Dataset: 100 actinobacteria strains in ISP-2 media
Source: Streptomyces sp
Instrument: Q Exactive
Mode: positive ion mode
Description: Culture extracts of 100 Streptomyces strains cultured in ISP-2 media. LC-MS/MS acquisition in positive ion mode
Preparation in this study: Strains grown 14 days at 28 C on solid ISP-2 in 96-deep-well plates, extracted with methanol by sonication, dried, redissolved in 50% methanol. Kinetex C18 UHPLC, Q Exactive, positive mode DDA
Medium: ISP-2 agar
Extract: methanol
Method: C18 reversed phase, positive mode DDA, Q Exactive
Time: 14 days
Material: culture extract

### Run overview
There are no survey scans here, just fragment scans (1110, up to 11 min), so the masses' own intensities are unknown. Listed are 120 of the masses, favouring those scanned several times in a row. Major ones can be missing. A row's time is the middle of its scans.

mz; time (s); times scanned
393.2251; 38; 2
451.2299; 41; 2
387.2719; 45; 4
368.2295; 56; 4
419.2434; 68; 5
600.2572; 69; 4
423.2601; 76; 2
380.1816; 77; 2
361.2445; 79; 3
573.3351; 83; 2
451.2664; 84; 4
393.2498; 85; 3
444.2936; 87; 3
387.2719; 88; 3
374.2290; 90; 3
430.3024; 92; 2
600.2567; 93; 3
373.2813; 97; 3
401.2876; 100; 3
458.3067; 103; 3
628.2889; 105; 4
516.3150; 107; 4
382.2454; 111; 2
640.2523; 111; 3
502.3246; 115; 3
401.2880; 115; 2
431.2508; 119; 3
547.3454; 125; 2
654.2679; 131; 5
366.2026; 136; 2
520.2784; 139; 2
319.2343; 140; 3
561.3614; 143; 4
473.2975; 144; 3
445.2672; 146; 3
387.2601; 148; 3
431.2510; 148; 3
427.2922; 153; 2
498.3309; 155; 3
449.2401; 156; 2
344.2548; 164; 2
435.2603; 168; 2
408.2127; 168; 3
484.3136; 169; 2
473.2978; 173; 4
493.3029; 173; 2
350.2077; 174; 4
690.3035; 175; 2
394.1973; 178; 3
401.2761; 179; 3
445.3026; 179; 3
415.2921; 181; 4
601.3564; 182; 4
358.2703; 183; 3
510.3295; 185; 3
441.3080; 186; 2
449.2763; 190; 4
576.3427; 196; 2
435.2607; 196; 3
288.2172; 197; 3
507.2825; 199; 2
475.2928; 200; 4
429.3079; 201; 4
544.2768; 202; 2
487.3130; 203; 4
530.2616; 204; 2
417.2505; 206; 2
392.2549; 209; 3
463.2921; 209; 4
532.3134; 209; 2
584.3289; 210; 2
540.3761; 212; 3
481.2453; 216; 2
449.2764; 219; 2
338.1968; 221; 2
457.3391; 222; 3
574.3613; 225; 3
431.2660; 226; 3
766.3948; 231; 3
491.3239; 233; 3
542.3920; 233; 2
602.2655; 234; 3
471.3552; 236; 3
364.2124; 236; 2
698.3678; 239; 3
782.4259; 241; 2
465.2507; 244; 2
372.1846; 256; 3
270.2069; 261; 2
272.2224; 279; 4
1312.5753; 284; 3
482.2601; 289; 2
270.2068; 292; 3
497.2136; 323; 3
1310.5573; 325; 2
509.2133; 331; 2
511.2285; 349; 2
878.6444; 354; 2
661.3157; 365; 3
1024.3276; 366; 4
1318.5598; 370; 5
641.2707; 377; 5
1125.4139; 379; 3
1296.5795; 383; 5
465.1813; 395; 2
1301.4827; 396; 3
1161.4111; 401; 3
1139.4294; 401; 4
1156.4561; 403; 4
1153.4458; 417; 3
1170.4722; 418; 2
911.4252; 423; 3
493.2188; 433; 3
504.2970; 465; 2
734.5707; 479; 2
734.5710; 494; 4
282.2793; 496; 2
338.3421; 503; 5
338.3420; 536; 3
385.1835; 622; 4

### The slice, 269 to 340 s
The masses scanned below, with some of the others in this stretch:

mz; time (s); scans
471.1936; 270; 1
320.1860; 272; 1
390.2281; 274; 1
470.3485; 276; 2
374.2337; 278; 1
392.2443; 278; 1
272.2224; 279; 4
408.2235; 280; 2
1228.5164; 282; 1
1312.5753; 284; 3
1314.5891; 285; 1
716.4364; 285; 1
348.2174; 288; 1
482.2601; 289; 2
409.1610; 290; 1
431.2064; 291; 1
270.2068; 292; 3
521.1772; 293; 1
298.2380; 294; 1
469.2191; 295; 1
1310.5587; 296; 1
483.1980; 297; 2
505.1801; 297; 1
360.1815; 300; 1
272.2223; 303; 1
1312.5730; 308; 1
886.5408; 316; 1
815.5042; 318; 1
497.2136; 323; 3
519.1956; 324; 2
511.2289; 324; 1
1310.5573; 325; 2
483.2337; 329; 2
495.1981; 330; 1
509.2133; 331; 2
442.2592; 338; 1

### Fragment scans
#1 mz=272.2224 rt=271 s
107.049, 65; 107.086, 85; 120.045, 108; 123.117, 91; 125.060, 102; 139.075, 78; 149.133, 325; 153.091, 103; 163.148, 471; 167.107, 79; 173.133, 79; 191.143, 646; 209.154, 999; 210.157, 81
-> Ion C15H30NO3+, likely [M+NH4]+ of C15H26O3; structure open. Confidence 0.96.
Peaks:
209.154 = C13H21O2+
191.143 = C13H19O+
173.133 = C13H17+
163.148 = C12H19+
149.133 = C11H17+
139.075 = C8H11O2+
125.060 = C7H9O2+
123.117 = C9H15+
107.086 = C8H11+
107.049 = C7H7O+

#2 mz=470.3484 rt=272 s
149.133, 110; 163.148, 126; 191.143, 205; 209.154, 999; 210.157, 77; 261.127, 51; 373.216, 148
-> Ion C26H48NO6+, likely [M+NH4]+ of C26H44O6; structure open. Confidence 0.92.
Peaks:
209.154 = C13H21O2+
191.143 = C13H19O+
163.148 = C12H19+
149.133 = C11H17+

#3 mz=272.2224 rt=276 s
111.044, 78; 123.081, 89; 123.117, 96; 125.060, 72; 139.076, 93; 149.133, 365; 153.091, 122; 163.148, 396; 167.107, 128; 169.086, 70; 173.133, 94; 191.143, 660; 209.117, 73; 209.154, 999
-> Ion C15H30NO3+, likely [M+NH4]+ of C15H26O3; structure open. Confidence 0.97.
Peaks:
209.154 = C13H21O2+
191.143 = C13H19O+
173.133 = C13H17+
163.148 = C12H19+
149.133 = C11H17+
139.076 = C8H11O2+
125.060 = C7H9O2+
123.117 = C9H15+
123.081 = C8H11O+
111.044 = C6H7O2+

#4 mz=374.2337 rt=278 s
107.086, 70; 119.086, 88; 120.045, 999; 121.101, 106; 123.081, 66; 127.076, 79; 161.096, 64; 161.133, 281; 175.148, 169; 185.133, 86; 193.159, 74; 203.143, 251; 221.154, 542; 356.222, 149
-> Tentative composition C22H32NO4+. Confidence 0.80.
Peaks:
356.222 = C22H30NO3+ (loss of H2O)
221.154 = C14H21O2+
203.143 = C14H19O+
193.159 = C13H21O+
185.133 = C14H17+
175.148 = C13H19+
161.133 = C12H17+
161.096 = C11H13O+
127.076 = C7H11O2+
123.081 = C8H11O+
121.101 = C9H13+
120.045 = C7H6NO+
119.086 = C9H11+
107.086 = C8H11+

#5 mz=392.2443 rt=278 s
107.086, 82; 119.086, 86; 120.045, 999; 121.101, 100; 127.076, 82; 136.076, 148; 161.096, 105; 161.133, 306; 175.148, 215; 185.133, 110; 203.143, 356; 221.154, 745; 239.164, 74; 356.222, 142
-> Ion C22H34NO5+, likely [M+H]+ of C22H33NO5; structure open. Confidence 0.96.
Peaks:
356.222 = C22H30NO3+ (loss of 2 H2O)
239.164 = C14H23O3+
221.154 = C14H21O2+
203.143 = C14H19O+
185.133 = C14H17+
175.148 = C13H19+
161.133 = C12H17+
161.096 = C11H13O+
136.076 = C8H10NO+
127.076 = C7H11O2+
121.101 = C9H13+
120.045 = C7H6NO+
119.086 = C9H11+
107.086 = C8H11+

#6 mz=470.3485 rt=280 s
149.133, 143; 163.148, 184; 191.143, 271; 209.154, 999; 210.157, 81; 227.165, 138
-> Ion C26H48NO6+, likely [M+NH4]+ of C26H44O6; structure open. Confidence 0.94.
Peaks:
227.165 = C13H23O3+
209.154 = C13H21O2+
191.143 = C13H19O+
163.148 = C12H19+
149.133 = C11H17+

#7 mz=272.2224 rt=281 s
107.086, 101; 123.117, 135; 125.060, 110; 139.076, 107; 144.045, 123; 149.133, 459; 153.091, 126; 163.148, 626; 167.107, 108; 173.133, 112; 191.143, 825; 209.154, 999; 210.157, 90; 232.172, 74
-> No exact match. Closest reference: 2-(6-hydroxy-6-methyloctyl)-2H-furan-5-one, CCC(C)(O)CCCCCC1C=CC(=O)O1 ([M+NH4]+ 244.1907), shifted by +28.0313 (+C2H4). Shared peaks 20, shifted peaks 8. That gives C15H26O3 ([M+NH4]+). The scaffold is a hypothesis.
Peaks:
209.154 = C13H21O2+
191.143 = C13H19O+
173.133 = C13H17+
163.148 = C12H19+
149.133 = C11H17+
139.076 = C8H11O2+
125.060 = C7H9O2+
123.117 = C9H15+
107.086 = C8H11+

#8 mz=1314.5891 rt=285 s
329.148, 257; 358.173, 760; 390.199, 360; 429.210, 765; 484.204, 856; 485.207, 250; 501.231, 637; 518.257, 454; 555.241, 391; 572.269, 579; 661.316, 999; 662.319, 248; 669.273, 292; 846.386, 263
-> Unknown.

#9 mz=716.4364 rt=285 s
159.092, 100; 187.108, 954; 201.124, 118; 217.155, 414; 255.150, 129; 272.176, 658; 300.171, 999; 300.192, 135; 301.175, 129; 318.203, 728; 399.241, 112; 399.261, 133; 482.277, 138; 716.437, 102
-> By mass alone: 159.092 C10H11N2+.

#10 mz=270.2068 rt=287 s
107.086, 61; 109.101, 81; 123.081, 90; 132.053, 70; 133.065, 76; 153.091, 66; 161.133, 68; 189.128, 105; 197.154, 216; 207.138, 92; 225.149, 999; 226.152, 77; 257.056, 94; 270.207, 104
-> The ion is C15H28NO3+. Confidence 0.97.
Peaks:
270.207 = C15H28NO3+ precursor
225.149 = C13H21O3+ (loss of C2H7N)
207.138 = C13H19O2+
197.154 = C12H21O2+ (loss of C3H7NO)
189.128 = C13H17O+
161.133 = C12H17+
153.091 = C9H13O2+
133.065 = C9H9O+
123.081 = C8H11O+
109.101 = C8H13+
107.086 = C8H11+

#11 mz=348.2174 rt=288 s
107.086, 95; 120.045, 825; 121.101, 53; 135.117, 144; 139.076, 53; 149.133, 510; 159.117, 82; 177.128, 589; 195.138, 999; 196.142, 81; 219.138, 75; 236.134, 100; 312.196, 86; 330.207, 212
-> Ion C20H30NO4+, likely [M+H]+ of C20H29NO4; structure open. Confidence 0.93.
Peaks:
330.207 = C20H28NO3+ (loss of H2O)
312.196 = C20H26NO2+ (loss of 2 H2O)
219.138 = C14H19O2+
195.138 = C12H19O2+
177.128 = C12H17O+
159.117 = C12H15+
149.133 = C11H17+
139.076 = C8H11O2+
135.117 = C10H15+
121.101 = C9H13+
120.045 = C7H6NO+
107.086 = C8H11+

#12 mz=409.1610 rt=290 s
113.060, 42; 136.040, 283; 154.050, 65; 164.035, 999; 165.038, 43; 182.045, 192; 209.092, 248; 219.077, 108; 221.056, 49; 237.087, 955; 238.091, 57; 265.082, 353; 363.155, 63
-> [M+H]+ of C19H24N2O8; best candidate, uncertain: CCC1C(=O)OC(C)C(NC(=O)c2cccc(NC=O)c2O)C(=O)OC(C)C1O. Confidence 0.63.
Structure candidates for C19H24N2O8 [M+H]+, most likely first:
CCC1C(=O)OC(C)C(NC(=O)c2cccc(NC=O)c2O)C(=O)OC(C)C1O, p=63%
CCC1OC(=O)C(NC(=O)c2cccc(NC=O)c2O)C(C)OC(=O)C(C)C1O (in silico), p=3%
something else, p=34%
Peaks:
363.155 = C18H23N2O6+ (loss of CH2O2)
265.082 = C12H13N2O5+
237.087 = C11H13N2O4+
221.056 = C10H9N2O4+
219.077 = C11H11N2O3+
209.092 = C10H13N2O3+
182.045 = C8H8NO4+
164.035 = C8H6NO3+
154.050 = C7H8NO3+
136.040 = C7H6NO2+
113.060 = C6H9O2+

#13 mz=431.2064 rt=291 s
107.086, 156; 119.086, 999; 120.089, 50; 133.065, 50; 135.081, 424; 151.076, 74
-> Tentative composition C24H31O7+. Confidence 0.63.
Peaks:
151.076 = C9H11O2+
135.081 = C9H11O+
133.065 = C9H9O+
119.086 = C9H11+
107.086 = C8H11+

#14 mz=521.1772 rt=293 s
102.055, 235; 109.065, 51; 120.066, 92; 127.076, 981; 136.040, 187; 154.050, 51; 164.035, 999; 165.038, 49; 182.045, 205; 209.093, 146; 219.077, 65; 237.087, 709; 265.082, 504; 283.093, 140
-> Candidate ion formulas, none certain: C24H29N2O11+ 0.67. If C24H29N2O11+: assigned product ions: 283.093 C12H15N2O6+, 265.082 C12H13N2O5+, 237.087 C11H13N2O4+, 219.077 C11H11N2O3+, 209.093 C10H13N2O3+, 182.045 C8H8NO4+, 164.035 C8H6NO3+, 154.050 C7H8NO3+, 136.040 C7H6NO2+, 127.076 C7H11O2+, 120.066 C4H10NO3+, 109.065 C7H9O+, 102.055 C4H8NO2+.

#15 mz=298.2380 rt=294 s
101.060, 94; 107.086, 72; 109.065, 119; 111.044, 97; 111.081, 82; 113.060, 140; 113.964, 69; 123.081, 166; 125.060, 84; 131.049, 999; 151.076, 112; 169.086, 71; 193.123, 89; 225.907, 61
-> Tentative composition C17H32NO3+. Confidence 0.90.
Peaks:
169.086 = C9H13O3+
151.076 = C9H11O2+
131.049 = C9H7O+
125.060 = C7H9O2+
123.081 = C8H11O+
113.060 = C6H9O2+
111.081 = C7H11O+
111.044 = C6H7O2+
109.065 = C7H9O+
107.086 = C8H11+
101.060 = C5H9O2+

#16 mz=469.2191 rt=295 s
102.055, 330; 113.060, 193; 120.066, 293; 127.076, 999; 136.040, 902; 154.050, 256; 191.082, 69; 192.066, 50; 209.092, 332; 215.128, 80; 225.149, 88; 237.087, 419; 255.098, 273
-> By mass alone: 154.050 C7H8NO3+, 127.076 C7H11O2+, 120.066 C4H10NO3+, 113.060 C6H9O2+, 102.055 C4H8NO2+. Candidate ion formulas, none certain: C22H33N2O9+ 0.40.

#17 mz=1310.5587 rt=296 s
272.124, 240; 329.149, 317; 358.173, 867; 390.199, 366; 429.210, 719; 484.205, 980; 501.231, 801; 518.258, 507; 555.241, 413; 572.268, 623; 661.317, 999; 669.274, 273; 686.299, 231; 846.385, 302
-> Unknown.

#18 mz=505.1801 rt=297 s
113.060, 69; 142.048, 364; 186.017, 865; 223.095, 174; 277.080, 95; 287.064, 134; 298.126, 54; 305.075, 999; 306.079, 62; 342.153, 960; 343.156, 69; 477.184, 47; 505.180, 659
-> Ion C22H30N2NaO10+, likely [M+Na]+ of C22H30N2O10; structure open. Confidence 0.98.
Peaks:
505.180 = C22H30N2NaO10+ precursor
477.184 = C21H30N2NaO9+ (loss of CO)
342.153 = C14H25NNaO7+
305.075 = C12H14N2NaO6+
298.126 = C12H21NNaO6+
287.064 = C12H12N2NaO5+
277.080 = C11H14N2NaO5+
223.095 = C10H16NaO4+
186.017 = C8H5NNaO3+
142.048 = C4H9NNaO3+
113.060 = C6H9O2+

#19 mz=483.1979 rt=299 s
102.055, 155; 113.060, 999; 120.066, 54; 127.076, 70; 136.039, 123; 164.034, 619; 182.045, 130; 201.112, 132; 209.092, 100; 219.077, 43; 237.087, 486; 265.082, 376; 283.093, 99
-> Appears at about the same time as scan 18, and the two masses fit one molecule, C22H30N2O10, as [M+Na]+ there and [M+H]+ here. So this ion is probably C22H31N2O10+.
Peaks:
283.093 = C12H15N2O6+
265.082 = C12H13N2O5+
237.087 = C11H13N2O4+
219.077 = C11H11N2O3+
209.092 = C10H13N2O3+
201.112 = C10H17O4+
182.045 = C8H8NO4+
164.034 = C8H6NO3+
136.039 = C7H6NO2+
127.076 = C7H11O2+
120.066 = C4H10NO3+
113.060 = C6H9O2+
102.055 = C4H8NO2+

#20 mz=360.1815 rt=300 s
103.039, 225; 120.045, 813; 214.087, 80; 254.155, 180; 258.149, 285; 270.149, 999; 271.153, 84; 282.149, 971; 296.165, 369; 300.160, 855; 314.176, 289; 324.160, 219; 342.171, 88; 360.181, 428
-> Ion C20H26NO5+, likely [M+H]+ of C20H25NO5; structure open. Confidence 0.76.
Peaks:
360.181 = C20H26NO5+ precursor
342.171 = C20H24NO4+ (loss of H2O)
324.160 = C20H22NO3+ (loss of 2 H2O)
314.176 = C19H24NO3+ (loss of CH2O2)
300.160 = C18H22NO3+ (loss of C2H4O2)
296.165 = C19H22NO2+ (loss of CH2O2 + H2O)
282.149 = C18H20NO2+ (loss of C2H6O3)
270.149 = C17H20NO2+ (loss of C3H6O3)
258.149 = C16H20NO2+
254.155 = C17H20NO+
214.087 = C13H12NO2+
120.045 = C7H6NO+
103.039 = C4H7O3+

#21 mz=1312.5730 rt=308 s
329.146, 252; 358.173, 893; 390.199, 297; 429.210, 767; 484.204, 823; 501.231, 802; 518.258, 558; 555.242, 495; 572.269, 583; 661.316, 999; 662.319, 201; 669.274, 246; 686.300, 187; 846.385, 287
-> Not annotated.

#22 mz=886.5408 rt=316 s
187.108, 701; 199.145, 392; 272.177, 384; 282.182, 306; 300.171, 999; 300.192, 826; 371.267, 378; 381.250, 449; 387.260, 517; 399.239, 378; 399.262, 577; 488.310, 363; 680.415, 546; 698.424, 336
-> No confident match or formula.

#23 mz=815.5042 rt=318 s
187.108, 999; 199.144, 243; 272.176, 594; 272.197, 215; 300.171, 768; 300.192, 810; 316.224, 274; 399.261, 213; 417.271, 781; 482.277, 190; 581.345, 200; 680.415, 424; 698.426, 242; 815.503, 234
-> Unknown.

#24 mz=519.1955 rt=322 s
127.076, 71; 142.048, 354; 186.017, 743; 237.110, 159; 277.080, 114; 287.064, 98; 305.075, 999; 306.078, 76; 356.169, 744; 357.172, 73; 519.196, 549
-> Ion C23H32N2NaO10+, likely [M+Na]+ of C23H32N2O10; structure open. Confidence 0.98.
Peaks:
519.196 = C23H32N2NaO10+ precursor
356.169 = C15H27NNaO7+
305.075 = C12H14N2NaO6+
287.064 = C12H12N2NaO5+
277.080 = C11H14N2NaO5+
237.110 = C11H18NaO4+
186.017 = C8H5NNaO3+
142.048 = C4H9NNaO3+
127.076 = C7H11O2+

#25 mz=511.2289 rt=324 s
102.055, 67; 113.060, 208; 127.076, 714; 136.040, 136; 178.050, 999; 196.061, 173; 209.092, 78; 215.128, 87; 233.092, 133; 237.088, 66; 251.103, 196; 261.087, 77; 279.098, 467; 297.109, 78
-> Ion C24H35N2O10+, likely [M+H]+ of C24H34N2O10; structure open. Confidence 0.96.
Peaks:
297.109 = C13H17N2O6+
279.098 = C13H15N2O5+
261.087 = C13H13N2O4+
251.103 = C12H15N2O4+
237.088 = C11H13N2O4+
233.092 = C12H13N2O3+
215.128 = C11H19O4+
209.092 = C10H13N2O3+
196.061 = C9H10NO4+
178.050 = C9H8NO3+
136.040 = C7H6NO2+
127.076 = C7H11O2+
113.060 = C6H9O2+
102.055 = C4H8NO2+

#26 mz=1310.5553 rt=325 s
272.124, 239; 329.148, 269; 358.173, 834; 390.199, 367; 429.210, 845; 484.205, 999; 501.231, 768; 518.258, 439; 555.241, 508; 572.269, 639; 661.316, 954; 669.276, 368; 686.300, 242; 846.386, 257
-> Not annotated.

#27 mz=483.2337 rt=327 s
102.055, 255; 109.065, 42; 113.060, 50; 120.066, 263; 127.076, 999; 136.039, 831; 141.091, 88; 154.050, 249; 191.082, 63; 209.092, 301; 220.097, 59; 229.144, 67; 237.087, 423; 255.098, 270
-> The ion is C23H35N2O9+. Confidence 0.95.
Peaks:
255.098 = C11H15N2O5+
237.087 = C11H13N2O4+
229.144 = C12H21O4+
220.097 = C12H14NO3+
209.092 = C10H13N2O3+
191.082 = C10H11N2O2+
154.050 = C7H8NO3+
141.091 = C8H13O2+
136.039 = C7H6NO2+
127.076 = C7H11O2+
120.066 = C4H10NO3+
113.060 = C6H9O2+
109.065 = C7H9O+
102.055 = C4H8NO2+

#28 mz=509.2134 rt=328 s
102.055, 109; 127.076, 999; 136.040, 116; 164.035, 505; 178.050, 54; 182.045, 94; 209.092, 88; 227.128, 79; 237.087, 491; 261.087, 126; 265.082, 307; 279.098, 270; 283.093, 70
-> Ion C24H33N2O10+, likely [M+H]+ of C24H32N2O10; structure open. Confidence 0.93. Class: Benzene and substituted derivatives.
Peaks:
283.093 = C12H15N2O6+
279.098 = C13H15N2O5+
265.082 = C12H13N2O5+
261.087 = C13H13N2O4+
237.087 = C11H13N2O4+
227.128 = C12H19O4+
209.092 = C10H13N2O3+
182.045 = C8H8NO4+
178.050 = C9H8NO3+
164.035 = C8H6NO3+
136.040 = C7H6NO2+
127.076 = C7H11O2+
102.055 = C4H8NO2+

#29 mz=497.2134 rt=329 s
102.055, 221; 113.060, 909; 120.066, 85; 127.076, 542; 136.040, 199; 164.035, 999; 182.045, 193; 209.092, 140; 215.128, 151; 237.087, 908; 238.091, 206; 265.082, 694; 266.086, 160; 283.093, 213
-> Comes out with scan 24, and the two masses fit one molecule, C23H32N2O10, as [M+Na]+ there and [M+H]+ here. The ion is then C23H33N2O10+.
Peaks:
283.093 = C12H15N2O6+
265.082 = C12H13N2O5+
237.087 = C11H13N2O4+
215.128 = C11H19O4+
209.092 = C10H13N2O3+
182.045 = C8H8NO4+
164.035 = C8H6NO3+
136.040 = C7H6NO2+
127.076 = C7H11O2+
120.066 = C4H10NO3+
113.060 = C6H9O2+
102.055 = C4H8NO2+

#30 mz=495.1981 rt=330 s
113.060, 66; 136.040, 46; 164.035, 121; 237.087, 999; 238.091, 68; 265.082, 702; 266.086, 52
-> The ion is C23H31N2O10+. Confidence 0.98. Class: Benzene and substituted derivatives.
Peaks:
265.082 = C12H13N2O5+
237.087 = C11H13N2O4+
164.035 = C8H6NO3+
136.040 = C7H6NO2+
113.060 = C6H9O2+

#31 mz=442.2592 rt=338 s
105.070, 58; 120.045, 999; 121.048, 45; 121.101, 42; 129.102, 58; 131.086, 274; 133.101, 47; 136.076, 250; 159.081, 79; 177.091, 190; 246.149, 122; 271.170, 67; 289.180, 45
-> The ion is C26H36NO5+. Confidence 1.00.
Peaks:
289.180 = C18H25O3+
271.170 = C18H23O2+
246.149 = C15H20NO2+
177.091 = C11H13O2+
159.081 = C11H11O+
136.076 = C8H10NO+
133.101 = C10H13+
131.086 = C10H11+
121.101 = C9H13+
120.045 = C7H6NO+
105.070 = C8H9+

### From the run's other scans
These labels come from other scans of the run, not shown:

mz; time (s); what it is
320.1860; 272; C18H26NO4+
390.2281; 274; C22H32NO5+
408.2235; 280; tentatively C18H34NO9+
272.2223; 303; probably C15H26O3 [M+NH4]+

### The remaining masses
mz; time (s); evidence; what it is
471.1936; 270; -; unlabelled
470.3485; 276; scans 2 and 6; probably C26H44O6 [M+NH4]+
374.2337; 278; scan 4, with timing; probably [M+H-H2O]+ of the molecule that gives 392.2443 (C22H33NO5)
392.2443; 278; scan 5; probably C22H33NO5 [M+H]+
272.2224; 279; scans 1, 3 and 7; probably C15H26O3 [M+NH4]+
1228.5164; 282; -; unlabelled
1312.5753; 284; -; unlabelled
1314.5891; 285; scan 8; unlabelled
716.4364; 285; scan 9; unlabelled
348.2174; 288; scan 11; probably C20H29NO4 [M+H]+
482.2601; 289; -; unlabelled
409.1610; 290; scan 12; tentatively CCC1C(=O)OC(C)C(NC(=O)c2cccc(NC=O)c2O)C(=O)OC(C)C1O, C19H24N2O8 [M+H]+
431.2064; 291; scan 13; tentatively C24H31O7+
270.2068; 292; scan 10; C15H28NO3+
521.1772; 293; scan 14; unlabelled
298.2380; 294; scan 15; tentatively C17H32NO3+
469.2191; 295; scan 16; unlabelled
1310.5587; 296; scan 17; unlabelled
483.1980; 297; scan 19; probably C22H30N2O10 [M+H]+
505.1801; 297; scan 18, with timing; probably [M+Na]+ of the molecule that gives 483.1980 (C22H30N2O10)
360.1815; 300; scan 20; probably C20H25NO5 [M+H]+
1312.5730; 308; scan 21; unlabelled
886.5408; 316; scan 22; unlabelled
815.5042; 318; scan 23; unlabelled
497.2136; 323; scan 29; probably C23H32N2O10 [M+H]+
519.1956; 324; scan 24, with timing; probably [M+Na]+ of the molecule that gives 497.2136 (C23H32N2O10)
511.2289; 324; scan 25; probably C24H34N2O10 [M+H]+
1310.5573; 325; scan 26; unlabelled
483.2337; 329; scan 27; C23H35N2O9+
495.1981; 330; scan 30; C23H31N2O10+
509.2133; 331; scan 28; probably C24H32N2O10 [M+H]+
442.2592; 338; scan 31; C26H36NO5+

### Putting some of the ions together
- At 278 s, 2 masses probably come from one molecule, C22H33NO5: 392.2443 [M+H]+ and 374.2337 [M+H-H2O]+.
- At 297 s, 2 masses probably come from one molecule, C22H30N2O10: 483.1980 [M+H]+ and 505.1801 [M+Na]+.
- At 323 s, 2 masses probably come from one molecule, C23H32N2O10: 497.2136 [M+H]+ and 519.1956 [M+Na]+.